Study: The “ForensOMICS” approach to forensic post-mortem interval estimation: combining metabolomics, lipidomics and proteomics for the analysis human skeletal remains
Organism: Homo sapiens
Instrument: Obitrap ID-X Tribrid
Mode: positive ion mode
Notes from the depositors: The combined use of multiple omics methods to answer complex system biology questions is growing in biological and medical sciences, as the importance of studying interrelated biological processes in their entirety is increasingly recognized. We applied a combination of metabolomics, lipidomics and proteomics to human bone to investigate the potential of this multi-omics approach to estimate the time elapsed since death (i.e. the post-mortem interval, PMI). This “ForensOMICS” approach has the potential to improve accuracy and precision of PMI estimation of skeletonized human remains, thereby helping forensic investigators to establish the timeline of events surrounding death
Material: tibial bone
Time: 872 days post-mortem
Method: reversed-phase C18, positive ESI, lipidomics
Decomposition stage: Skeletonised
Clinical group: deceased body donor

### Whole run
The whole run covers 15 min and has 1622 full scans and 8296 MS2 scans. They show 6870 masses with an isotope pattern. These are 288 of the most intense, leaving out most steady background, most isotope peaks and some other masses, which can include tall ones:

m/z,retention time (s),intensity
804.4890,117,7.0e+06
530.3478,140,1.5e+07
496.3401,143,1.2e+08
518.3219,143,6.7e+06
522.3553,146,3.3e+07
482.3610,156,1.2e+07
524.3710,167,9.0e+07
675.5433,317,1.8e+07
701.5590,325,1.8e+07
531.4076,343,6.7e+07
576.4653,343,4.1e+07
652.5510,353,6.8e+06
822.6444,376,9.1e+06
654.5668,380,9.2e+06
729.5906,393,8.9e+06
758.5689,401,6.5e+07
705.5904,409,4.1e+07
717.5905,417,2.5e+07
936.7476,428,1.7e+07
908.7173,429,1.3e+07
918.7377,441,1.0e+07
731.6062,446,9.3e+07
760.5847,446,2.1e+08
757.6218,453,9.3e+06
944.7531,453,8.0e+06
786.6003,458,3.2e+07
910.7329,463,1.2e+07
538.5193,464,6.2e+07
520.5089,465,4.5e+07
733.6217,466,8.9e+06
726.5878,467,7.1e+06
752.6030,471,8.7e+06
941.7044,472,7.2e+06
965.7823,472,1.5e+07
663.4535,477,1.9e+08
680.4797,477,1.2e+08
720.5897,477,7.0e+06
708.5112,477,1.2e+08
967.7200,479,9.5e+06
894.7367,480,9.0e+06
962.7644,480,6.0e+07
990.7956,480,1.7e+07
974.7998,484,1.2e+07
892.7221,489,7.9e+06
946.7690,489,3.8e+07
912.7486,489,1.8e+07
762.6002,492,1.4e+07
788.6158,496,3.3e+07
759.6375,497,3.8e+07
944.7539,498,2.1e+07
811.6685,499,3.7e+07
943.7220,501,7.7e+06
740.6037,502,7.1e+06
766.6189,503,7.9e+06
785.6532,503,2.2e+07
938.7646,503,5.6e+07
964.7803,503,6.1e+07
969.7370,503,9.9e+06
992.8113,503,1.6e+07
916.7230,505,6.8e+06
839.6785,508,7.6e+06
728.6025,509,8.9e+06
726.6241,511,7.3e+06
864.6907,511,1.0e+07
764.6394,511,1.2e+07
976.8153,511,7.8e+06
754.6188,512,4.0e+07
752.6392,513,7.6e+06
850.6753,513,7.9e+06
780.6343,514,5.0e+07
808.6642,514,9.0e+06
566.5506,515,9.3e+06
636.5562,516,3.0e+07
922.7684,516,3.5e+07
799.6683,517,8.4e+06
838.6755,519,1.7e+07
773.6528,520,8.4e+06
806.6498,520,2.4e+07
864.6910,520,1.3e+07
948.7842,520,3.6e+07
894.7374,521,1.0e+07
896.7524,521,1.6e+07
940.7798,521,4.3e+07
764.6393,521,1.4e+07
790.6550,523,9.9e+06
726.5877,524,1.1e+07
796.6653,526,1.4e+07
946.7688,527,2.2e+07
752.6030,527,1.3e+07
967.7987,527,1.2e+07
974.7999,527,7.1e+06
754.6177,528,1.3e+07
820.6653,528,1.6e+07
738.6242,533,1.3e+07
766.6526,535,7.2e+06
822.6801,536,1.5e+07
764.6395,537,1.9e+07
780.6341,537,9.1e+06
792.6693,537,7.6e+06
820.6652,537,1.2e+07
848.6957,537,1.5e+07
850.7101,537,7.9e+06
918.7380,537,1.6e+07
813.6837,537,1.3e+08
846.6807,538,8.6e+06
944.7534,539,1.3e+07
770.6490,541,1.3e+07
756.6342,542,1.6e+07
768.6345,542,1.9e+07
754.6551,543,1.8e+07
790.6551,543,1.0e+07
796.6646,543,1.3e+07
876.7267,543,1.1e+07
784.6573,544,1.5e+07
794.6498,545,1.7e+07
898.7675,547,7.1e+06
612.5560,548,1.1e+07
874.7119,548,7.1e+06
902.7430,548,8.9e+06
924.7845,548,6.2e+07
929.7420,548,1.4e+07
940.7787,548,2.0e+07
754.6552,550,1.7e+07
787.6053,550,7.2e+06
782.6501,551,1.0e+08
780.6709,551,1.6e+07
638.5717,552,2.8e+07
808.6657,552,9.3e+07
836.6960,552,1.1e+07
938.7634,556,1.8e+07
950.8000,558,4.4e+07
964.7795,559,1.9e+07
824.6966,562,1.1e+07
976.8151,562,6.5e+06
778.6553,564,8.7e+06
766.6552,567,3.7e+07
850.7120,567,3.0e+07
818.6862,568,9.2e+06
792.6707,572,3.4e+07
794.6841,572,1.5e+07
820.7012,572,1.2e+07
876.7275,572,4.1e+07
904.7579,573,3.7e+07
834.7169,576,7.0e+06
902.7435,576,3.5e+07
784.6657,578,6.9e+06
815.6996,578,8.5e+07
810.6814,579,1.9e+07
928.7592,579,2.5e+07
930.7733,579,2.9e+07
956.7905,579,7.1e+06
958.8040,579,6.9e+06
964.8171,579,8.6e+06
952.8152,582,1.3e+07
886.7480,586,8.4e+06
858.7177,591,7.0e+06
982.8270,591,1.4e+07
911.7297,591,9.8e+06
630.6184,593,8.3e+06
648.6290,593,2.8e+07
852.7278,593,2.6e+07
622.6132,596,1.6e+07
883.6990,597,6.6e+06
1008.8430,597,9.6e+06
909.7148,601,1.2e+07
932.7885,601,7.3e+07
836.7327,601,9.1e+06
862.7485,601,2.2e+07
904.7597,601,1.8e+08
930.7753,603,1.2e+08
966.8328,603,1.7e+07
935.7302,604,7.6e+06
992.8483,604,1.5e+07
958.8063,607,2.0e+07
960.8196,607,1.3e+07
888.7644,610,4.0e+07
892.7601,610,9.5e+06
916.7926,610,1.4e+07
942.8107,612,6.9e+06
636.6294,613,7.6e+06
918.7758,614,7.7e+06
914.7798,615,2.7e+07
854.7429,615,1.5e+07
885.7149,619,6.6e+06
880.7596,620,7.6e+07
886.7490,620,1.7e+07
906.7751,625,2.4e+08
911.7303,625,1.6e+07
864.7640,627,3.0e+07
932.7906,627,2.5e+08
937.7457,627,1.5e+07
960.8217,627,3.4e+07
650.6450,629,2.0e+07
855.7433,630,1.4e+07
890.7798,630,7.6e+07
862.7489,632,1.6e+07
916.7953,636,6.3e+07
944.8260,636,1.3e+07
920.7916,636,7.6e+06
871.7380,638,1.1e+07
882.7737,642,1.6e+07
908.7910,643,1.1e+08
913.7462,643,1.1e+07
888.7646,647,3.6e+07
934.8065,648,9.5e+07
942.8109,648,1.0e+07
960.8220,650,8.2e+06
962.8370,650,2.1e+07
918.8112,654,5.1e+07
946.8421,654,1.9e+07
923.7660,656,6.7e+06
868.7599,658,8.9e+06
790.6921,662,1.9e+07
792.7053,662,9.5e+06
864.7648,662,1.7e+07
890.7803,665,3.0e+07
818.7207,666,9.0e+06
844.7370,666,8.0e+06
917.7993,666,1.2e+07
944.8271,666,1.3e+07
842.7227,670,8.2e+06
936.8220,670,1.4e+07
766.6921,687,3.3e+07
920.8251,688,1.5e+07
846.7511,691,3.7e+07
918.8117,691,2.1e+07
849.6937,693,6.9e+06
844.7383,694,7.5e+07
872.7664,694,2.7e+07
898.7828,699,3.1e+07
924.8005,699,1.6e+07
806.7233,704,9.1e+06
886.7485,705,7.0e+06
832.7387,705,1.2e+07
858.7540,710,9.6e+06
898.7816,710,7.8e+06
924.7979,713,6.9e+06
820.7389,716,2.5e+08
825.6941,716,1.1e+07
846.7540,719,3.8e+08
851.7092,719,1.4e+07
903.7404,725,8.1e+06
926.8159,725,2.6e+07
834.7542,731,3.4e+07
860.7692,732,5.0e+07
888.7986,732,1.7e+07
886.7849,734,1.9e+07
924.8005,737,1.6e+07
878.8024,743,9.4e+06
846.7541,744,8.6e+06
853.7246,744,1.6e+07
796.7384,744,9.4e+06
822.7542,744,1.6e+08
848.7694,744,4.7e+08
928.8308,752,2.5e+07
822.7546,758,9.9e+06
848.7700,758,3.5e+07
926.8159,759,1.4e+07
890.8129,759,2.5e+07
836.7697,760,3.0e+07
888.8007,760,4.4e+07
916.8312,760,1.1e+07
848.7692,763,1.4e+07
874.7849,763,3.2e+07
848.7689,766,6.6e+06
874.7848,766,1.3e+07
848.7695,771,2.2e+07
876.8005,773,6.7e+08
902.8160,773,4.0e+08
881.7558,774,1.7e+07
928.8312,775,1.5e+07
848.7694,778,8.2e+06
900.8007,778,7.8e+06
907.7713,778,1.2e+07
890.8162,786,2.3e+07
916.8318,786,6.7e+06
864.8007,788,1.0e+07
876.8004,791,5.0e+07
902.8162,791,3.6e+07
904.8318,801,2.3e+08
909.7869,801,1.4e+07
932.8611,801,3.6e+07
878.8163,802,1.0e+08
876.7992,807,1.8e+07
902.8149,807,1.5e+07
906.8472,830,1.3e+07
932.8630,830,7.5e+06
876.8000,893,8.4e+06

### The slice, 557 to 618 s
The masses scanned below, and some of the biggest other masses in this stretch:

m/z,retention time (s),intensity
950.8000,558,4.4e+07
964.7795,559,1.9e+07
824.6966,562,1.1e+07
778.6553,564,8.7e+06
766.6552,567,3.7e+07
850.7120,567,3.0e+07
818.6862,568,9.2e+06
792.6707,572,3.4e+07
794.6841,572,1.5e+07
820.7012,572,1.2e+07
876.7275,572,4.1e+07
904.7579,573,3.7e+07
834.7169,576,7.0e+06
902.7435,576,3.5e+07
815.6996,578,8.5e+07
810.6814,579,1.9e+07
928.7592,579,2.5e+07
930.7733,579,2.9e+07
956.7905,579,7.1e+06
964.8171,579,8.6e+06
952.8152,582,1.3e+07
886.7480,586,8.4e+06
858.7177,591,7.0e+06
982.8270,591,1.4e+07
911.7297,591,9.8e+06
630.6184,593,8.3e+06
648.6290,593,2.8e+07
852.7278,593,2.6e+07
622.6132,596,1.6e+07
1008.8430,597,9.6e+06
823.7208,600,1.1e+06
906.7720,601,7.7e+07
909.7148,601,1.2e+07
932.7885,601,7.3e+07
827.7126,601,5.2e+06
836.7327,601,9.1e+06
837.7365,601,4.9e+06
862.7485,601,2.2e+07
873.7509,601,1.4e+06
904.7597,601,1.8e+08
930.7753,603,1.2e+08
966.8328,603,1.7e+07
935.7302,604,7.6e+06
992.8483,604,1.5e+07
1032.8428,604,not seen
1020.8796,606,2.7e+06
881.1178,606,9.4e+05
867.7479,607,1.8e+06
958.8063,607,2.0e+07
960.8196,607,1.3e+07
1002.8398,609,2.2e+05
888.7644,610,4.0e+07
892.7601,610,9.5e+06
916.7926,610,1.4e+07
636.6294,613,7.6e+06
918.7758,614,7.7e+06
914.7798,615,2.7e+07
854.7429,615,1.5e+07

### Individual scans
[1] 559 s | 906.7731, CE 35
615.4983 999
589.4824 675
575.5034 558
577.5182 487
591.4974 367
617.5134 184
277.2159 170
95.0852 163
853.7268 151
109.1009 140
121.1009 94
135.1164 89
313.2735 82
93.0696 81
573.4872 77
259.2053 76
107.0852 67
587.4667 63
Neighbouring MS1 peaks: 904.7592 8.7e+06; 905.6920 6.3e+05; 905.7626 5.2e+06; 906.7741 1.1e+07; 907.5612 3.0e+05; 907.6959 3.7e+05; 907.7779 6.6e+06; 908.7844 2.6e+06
Best ion formula, uncertain: C55H104NO8+. Confidence 0.89.
Assigned peaks:
853.7268 = C55H97O6+ (2 H2O + NH3 lost)
617.5134 = C39H69O5+
591.4974 = C37H67O5+
589.4824 = C37H65O5+
577.5182 = C37H69O4+
575.5034 = C37H67O4+
573.4872 = C37H65O4+
313.2735 = C19H37O3+
277.2159 = C18H29O2+
259.2053 = C18H27O+
109.1009 = C8H13+
107.0852 = C8H11+
95.0852 = C7H11+
93.0696 = C7H9+

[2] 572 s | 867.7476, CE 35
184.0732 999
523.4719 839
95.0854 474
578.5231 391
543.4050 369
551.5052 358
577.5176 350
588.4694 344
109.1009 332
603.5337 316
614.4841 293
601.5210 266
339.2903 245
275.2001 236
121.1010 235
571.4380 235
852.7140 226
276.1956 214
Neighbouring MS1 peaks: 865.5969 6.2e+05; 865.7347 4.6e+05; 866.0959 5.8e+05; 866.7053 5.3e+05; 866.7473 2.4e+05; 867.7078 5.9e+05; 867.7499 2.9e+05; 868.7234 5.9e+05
By mass alone: 109.1009 C8H13+, 95.0854 C7H11+. Formula: undetermined. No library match. The spectrum may be mixed.

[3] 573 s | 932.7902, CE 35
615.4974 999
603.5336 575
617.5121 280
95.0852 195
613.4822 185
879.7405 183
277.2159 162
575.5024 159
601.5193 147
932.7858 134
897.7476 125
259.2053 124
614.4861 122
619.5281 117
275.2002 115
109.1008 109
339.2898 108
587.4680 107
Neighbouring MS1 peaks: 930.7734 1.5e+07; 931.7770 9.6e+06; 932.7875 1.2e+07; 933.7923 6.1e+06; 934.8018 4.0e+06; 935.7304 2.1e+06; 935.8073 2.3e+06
Best ion formula, uncertain: C57H106NO8+.
Assigned peaks:
932.7858 = precursor
879.7405 = C57H99O6+ (2 H2O + NH3 lost)
619.5281 = C39H71O5+
617.5121 = C39H69O5+
615.4974 = C39H67O5+
603.5336 = C39H71O4+
601.5193 = C39H69O4+
587.4680 = C37H63O5+
575.5024 = C37H67O4+
339.2898 = C21H39O3+
277.2159 = C18H29O2+
275.2002 = C18H27O2+
259.2053 = C18H27O+
109.1008 = C8H13+
95.0852 = C7H11+

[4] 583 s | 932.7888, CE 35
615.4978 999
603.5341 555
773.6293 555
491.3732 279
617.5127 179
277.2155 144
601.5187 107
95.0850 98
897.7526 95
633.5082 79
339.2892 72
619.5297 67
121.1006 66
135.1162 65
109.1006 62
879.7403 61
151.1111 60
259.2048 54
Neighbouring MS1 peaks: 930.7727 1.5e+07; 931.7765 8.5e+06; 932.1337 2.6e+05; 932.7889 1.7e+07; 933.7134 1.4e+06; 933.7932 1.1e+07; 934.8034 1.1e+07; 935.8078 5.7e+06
Best ion formula, uncertain: C57H106NO8+.
Assigned peaks:
897.7526 = C57H101O7+ (H2O + NH3 lost)
879.7403 = C57H99O6+ (2 H2O + NH3 lost)
773.6293 = C48H85O7+ (C9H21NO lost)
633.5082 = C39H69O6+
619.5297 = C39H71O5+
617.5127 = C39H69O5+
615.4978 = C39H67O5+
603.5341 = C39H71O4+
601.5187 = C39H69O4+
491.3732 = C30H51O5+
339.2892 = C21H39O3+
277.2155 = C18H29O2+
259.2048 = C18H27O+
151.1111 = C10H15O+
109.1006 = C8H13+
95.0850 = C7H11+

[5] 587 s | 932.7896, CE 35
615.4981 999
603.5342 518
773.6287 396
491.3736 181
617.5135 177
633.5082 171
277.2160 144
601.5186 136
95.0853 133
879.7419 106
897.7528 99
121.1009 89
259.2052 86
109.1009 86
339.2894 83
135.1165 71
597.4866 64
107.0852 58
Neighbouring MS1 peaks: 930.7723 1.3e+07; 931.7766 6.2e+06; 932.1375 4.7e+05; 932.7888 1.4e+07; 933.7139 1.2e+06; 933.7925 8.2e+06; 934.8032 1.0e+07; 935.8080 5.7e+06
Best ion formula, uncertain: C57H106NO8+.
Assigned peaks:
897.7528 = C57H101O7+ (H2O + NH3 lost)
879.7419 = C57H99O6+ (2 H2O + NH3 lost)
773.6287 = C48H85O7+ (C9H21NO lost)
633.5082 = C39H69O6+
617.5135 = C39H69O5+
615.4981 = C39H67O5+
603.5342 = C39H71O4+
601.5186 = C39H69O4+
491.3736 = C30H51O5+
339.2894 = C21H39O3+
277.2160 = C18H29O2+
259.2052 = C18H27O+
109.1009 = C8H13+
107.0852 = C8H11+
95.0853 = C7H11+

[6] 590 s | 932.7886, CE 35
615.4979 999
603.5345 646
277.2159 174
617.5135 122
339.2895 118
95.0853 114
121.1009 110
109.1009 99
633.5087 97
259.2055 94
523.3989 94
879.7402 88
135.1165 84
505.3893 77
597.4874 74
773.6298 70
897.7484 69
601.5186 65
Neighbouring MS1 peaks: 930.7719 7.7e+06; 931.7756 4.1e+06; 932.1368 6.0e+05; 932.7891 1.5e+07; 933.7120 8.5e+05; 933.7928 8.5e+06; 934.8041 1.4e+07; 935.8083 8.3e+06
Best ion formula, uncertain: C57H106NO8+.
Assigned peaks:
897.7484 = C57H101O7+ (H2O + NH3 lost)
879.7402 = C57H99O6+ (2 H2O + NH3 lost)
773.6298 = C48H85O7+ (C9H21NO lost)
633.5087 = C39H69O6+
617.5135 = C39H69O5+
615.4979 = C39H67O5+
603.5345 = C39H71O4+
601.5186 = C39H69O4+
523.3989 = C31H55O6+
505.3893 = C31H53O5+
339.2895 = C21H39O3+
277.2159 = C18H29O2+
259.2055 = C18H27O+
109.1009 = C8H13+
95.0853 = C7H11+

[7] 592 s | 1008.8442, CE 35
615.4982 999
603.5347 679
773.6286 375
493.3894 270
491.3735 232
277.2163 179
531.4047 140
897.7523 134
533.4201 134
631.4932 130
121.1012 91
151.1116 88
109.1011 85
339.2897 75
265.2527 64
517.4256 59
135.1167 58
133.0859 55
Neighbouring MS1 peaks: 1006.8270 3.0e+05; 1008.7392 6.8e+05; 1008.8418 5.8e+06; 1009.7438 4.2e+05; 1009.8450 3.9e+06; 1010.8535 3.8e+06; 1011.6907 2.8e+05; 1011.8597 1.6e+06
By mass alone: 151.1116 C10H15O+, 109.1011 C8H13+. Formula: undetermined. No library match.

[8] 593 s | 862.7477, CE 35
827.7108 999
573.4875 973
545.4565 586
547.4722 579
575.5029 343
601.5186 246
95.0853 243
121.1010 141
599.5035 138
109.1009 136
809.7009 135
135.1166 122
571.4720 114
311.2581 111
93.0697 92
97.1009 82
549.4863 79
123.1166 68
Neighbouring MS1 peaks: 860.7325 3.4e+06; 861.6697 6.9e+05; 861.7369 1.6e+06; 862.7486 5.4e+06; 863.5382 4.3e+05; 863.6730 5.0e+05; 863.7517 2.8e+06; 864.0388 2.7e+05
Best ion formula, uncertain: C53H100NO7+.
Assigned peaks:
827.7108 = C53H95O6+ (H2O + NH3 lost)
809.7009 = C53H93O5+ (2 H2O + NH3 lost)
601.5186 = C39H69O4+
575.5029 = C37H67O4+
573.4875 = C37H65O4+
549.4863 = C35H65O4+
547.4722 = C35H63O4+
545.4565 = C35H61O4+
311.2581 = C19H35O3+
123.1166 = C9H15+
109.1009 = C8H13+
97.1009 = C7H13+
95.0853 = C7H11+
93.0697 = C7H9+

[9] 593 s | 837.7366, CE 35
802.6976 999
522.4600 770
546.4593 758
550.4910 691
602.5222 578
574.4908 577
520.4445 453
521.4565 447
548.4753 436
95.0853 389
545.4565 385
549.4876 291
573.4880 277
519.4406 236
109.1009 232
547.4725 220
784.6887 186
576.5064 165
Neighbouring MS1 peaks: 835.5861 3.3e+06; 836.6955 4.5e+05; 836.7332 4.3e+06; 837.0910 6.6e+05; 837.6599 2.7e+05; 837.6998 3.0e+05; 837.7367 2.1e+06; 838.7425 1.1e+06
Best ion formula, uncertain: C51H98NO7+. The selected precursor is its M+1 isotope peak.

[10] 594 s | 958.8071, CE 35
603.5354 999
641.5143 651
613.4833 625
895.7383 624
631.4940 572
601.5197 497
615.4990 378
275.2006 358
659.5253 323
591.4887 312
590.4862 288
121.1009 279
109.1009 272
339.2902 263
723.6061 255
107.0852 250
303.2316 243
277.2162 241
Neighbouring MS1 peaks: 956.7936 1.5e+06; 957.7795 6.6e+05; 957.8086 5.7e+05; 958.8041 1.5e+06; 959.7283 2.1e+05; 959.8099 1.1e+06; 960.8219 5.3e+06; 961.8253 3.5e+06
Best ion formula, uncertain: C59H108NO8+.
Assigned peaks:
895.7383 = C57H99O7+
659.5253 = C41H71O6+
641.5143 = C41H69O5+
631.4940 = C39H67O6+
615.4990 = C39H67O5+
613.4833 = C39H65O5+
603.5354 = C39H71O4+
601.5197 = C39H69O4+
339.2902 = C21H39O3+
303.2316 = C20H31O2+
277.2162 = C18H29O2+
275.2006 = C18H27O2+
109.1009 = C8H13+
107.0852 = C8H11+

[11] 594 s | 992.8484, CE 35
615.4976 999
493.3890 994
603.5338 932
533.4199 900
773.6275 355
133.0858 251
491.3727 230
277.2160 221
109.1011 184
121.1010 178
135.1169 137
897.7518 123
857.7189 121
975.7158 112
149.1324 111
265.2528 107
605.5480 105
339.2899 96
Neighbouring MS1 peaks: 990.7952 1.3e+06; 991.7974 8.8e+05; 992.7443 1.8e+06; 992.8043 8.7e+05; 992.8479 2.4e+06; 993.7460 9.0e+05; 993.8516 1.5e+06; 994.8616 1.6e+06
By mass alone: 149.1324 C11H17+, 109.1011 C8H13+. Formula: undetermined. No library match. The spectrum may be mixed.

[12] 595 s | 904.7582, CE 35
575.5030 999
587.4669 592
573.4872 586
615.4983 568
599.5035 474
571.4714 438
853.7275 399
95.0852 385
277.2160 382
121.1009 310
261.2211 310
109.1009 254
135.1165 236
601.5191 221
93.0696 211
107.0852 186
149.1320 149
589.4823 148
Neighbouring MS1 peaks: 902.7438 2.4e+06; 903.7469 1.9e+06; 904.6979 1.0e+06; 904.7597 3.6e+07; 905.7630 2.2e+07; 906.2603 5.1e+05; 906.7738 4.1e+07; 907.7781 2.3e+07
Best ion formula, uncertain: C55H102NO8+.
Assigned peaks:
615.4983 = C39H67O5+
601.5191 = C39H69O4+
599.5035 = C39H67O4+
589.4823 = C37H65O5+
587.4669 = C37H63O5+
575.5030 = C37H67O4+
573.4872 = C37H65O4+
571.4714 = C37H63O4+
277.2160 = C18H29O2+
261.2211 = C18H29O+
149.1320 = C11H17+
109.1009 = C8H13+
107.0852 = C8H11+
95.0852 = C7H11+
93.0696 = C7H9+

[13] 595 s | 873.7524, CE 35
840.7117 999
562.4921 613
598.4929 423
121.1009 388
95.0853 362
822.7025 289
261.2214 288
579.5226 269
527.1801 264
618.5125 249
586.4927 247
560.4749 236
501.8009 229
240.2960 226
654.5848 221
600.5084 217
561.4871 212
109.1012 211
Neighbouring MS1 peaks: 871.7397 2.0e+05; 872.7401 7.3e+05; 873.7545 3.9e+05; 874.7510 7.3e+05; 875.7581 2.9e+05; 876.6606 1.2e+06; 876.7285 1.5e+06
By mass alone: 109.1012 C8H13+, 95.0853 C7H11+. Formula: undetermined. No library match.

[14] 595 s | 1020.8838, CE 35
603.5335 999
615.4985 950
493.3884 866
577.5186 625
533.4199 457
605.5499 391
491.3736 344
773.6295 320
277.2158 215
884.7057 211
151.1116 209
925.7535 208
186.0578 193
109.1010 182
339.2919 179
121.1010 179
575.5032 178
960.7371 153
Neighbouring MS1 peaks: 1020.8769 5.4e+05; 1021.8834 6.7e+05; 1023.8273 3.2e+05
By mass alone: 151.1116 C10H15O+, 109.1010 C8H13+. Formula: undetermined. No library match.

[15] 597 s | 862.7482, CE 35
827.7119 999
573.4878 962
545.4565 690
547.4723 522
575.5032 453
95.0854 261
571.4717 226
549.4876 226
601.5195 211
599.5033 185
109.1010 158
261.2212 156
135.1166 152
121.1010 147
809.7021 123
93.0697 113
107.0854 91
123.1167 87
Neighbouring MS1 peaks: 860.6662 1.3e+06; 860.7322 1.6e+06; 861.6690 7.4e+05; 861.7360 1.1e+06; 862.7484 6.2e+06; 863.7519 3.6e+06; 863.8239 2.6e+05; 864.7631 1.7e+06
Best ion formula, uncertain: C53H100NO7+.
Assigned peaks:
827.7119 = C53H95O6+ (H2O + NH3 lost)
809.7021 = C53H93O5+ (2 H2O + NH3 lost)
601.5195 = C39H69O4+
575.5032 = C37H67O4+
573.4878 = C37H65O4+
549.4876 = C35H65O4+
547.4723 = C35H63O4+
545.4565 = C35H61O4+
261.2212 = C18H29O+
123.1167 = C9H15+
109.1010 = C8H13+
107.0854 = C8H11+
95.0854 = C7H11+
93.0697 = C7H9+

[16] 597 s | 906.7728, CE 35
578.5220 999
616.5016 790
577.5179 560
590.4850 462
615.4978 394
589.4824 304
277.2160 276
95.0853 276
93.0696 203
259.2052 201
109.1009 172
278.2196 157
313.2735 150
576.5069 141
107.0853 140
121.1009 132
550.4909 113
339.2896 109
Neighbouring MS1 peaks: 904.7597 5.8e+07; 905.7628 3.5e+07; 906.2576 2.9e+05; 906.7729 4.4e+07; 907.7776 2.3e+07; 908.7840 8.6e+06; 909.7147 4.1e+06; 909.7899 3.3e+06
Composition C55H104NO8+; not identified further.

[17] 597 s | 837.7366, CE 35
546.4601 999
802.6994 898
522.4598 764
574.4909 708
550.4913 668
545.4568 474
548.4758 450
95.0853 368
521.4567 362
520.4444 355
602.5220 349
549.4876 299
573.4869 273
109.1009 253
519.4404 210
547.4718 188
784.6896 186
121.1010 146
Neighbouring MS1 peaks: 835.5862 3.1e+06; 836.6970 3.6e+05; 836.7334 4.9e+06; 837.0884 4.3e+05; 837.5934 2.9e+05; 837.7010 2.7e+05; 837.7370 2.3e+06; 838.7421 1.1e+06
Best ion formula, uncertain: C51H98NO7+. The selected precursor is its M+1 isotope peak.

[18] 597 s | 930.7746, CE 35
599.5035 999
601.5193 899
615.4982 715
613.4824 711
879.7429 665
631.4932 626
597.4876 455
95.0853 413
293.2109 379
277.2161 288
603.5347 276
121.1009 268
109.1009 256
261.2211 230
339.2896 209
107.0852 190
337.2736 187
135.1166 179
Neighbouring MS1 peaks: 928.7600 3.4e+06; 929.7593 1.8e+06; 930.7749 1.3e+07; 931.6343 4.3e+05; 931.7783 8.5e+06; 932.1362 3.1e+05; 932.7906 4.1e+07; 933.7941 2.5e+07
Best ion formula, uncertain: C57H104NO8+.
Assigned peaks:
631.4932 = C39H67O6+
615.4982 = C39H67O5+
613.4824 = C39H65O5+
603.5347 = C39H71O4+
601.5193 = C39H69O4+
599.5035 = C39H67O4+
597.4876 = C39H65O4+
339.2896 = C21H39O3+
337.2736 = C21H37O3+
293.2109 = C18H29O3+
277.2161 = C18H29O2+
261.2211 = C18H29O+
109.1009 = C8H13+
107.0852 = C8H11+
95.0853 = C7H11+

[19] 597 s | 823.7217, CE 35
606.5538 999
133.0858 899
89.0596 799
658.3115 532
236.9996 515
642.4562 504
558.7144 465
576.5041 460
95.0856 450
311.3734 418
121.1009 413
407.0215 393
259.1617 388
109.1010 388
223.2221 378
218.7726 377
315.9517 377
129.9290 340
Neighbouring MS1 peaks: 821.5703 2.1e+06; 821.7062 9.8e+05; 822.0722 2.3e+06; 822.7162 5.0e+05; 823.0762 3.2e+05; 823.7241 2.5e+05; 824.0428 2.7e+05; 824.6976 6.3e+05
Best ion formula, uncertain: C50H96NO7+. The selected precursor is its M+1 isotope peak. The spectrum may be mixed.

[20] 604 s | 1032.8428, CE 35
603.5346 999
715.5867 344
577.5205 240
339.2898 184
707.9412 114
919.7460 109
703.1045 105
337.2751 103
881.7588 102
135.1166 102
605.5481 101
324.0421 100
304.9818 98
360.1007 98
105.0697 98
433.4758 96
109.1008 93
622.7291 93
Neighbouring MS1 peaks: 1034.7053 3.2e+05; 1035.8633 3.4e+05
By mass alone: 109.1008 C8H13+, 105.0697 C8H9+. Formula: undetermined. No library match.

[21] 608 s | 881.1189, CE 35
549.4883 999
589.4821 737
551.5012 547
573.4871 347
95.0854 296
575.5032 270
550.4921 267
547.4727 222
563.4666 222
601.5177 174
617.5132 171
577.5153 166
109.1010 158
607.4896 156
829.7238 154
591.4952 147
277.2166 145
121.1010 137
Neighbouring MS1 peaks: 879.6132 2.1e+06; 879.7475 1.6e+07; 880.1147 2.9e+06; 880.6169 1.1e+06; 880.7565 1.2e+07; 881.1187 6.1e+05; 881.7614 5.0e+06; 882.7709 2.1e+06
By mass alone: 109.1010 C8H13+, 95.0854 C7H11+. Formula: undetermined. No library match. The spectrum may be mixed.

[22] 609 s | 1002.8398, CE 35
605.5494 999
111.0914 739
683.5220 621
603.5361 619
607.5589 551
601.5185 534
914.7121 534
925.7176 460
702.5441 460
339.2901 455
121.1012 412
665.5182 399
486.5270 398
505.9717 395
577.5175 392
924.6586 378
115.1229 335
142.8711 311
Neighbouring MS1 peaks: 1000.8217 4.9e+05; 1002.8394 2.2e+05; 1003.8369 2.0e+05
By mass alone: 115.1229 C6H15N2+, 111.0914 C6H11N2+. Formula: undetermined. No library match.

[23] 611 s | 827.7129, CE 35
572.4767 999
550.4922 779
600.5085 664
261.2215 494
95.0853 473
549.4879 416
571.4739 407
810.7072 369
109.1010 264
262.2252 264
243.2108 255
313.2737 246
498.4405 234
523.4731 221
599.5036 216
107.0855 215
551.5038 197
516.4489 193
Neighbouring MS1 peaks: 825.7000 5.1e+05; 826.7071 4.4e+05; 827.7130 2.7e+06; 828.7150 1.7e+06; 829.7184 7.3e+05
This mass peaks at the same time as that of scan 8, whose fragments include this mass, so it may be a piece formed before the scan. From this scan alone: Likely formula C53H94O6 ([M+H]+, ion C53H95O6+). Confidence 0.79.
Assigned peaks:
810.7072 = C53H94O5+•
600.5085 = C39H68O4+•
599.5036 = C39H67O4+
572.4767 = C37H64O4+•
551.5038 = C35H67O4+
549.4879 = C35H65O4+
523.4731 = C33H63O4+
498.4405 = C34H58O2+•
313.2737 = C19H37O3+
261.2215 = C18H29O+
243.2108 = C18H27+
109.1010 = C8H13+
107.0855 = C8H11+
95.0853 = C7H11+

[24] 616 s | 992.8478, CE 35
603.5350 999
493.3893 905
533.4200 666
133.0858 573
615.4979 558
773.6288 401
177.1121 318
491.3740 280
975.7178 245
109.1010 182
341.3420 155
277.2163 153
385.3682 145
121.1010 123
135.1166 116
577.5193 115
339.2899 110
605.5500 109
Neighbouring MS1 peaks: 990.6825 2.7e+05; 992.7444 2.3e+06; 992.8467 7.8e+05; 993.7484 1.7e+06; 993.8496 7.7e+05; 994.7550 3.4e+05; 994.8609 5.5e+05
By mass alone: 109.1010 C8H13+. Formula: undetermined. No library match. The spectrum may be mixed.

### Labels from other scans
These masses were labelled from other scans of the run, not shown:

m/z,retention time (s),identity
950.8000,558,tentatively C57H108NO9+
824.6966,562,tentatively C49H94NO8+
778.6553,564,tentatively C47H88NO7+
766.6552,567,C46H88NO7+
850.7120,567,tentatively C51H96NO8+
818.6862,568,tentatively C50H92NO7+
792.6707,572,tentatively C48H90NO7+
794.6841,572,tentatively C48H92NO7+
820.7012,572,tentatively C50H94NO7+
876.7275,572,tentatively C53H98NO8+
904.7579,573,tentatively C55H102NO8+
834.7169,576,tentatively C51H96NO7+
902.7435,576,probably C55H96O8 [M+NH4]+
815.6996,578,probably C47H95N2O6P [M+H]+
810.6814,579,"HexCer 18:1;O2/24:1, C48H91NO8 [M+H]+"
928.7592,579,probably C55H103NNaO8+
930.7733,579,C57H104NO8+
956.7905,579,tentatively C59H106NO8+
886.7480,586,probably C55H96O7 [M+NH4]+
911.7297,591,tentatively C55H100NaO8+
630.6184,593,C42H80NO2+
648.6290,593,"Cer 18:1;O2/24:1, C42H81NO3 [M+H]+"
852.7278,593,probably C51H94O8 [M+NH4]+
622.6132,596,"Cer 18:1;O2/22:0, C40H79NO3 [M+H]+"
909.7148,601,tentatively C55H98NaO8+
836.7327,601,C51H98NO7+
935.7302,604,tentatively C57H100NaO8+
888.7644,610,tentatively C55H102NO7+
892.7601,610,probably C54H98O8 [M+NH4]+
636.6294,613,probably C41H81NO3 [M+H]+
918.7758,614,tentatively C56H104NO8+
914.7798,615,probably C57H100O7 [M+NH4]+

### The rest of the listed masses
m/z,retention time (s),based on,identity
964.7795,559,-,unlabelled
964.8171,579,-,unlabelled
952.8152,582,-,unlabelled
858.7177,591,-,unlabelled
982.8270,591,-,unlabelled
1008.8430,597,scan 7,unlabelled
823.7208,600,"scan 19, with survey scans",probably an isotope peak of 822.7169
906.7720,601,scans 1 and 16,tentatively C55H104NO8+
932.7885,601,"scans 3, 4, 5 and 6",tentatively C57H106NO8+
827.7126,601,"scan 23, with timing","C53H95O6+, probably an in-source fragment of the molecule that gives 862.7485 (tentatively C53H100NO7+)"
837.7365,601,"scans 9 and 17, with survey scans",probably an isotope peak of 836.7327
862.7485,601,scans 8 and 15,tentatively C53H100NO7+
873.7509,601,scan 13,unlabelled
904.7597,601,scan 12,tentatively C55H102NO8+
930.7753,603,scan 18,tentatively C57H104NO8+
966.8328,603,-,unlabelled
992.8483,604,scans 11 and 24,unlabelled
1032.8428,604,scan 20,unlabelled
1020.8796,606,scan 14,unlabelled
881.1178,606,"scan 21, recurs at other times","unlabelled (perhaps background, or a peak's tail)"
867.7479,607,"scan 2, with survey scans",probably an isotope peak of 866.7443
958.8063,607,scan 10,tentatively C59H108NO8+
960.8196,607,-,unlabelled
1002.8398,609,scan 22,unlabelled
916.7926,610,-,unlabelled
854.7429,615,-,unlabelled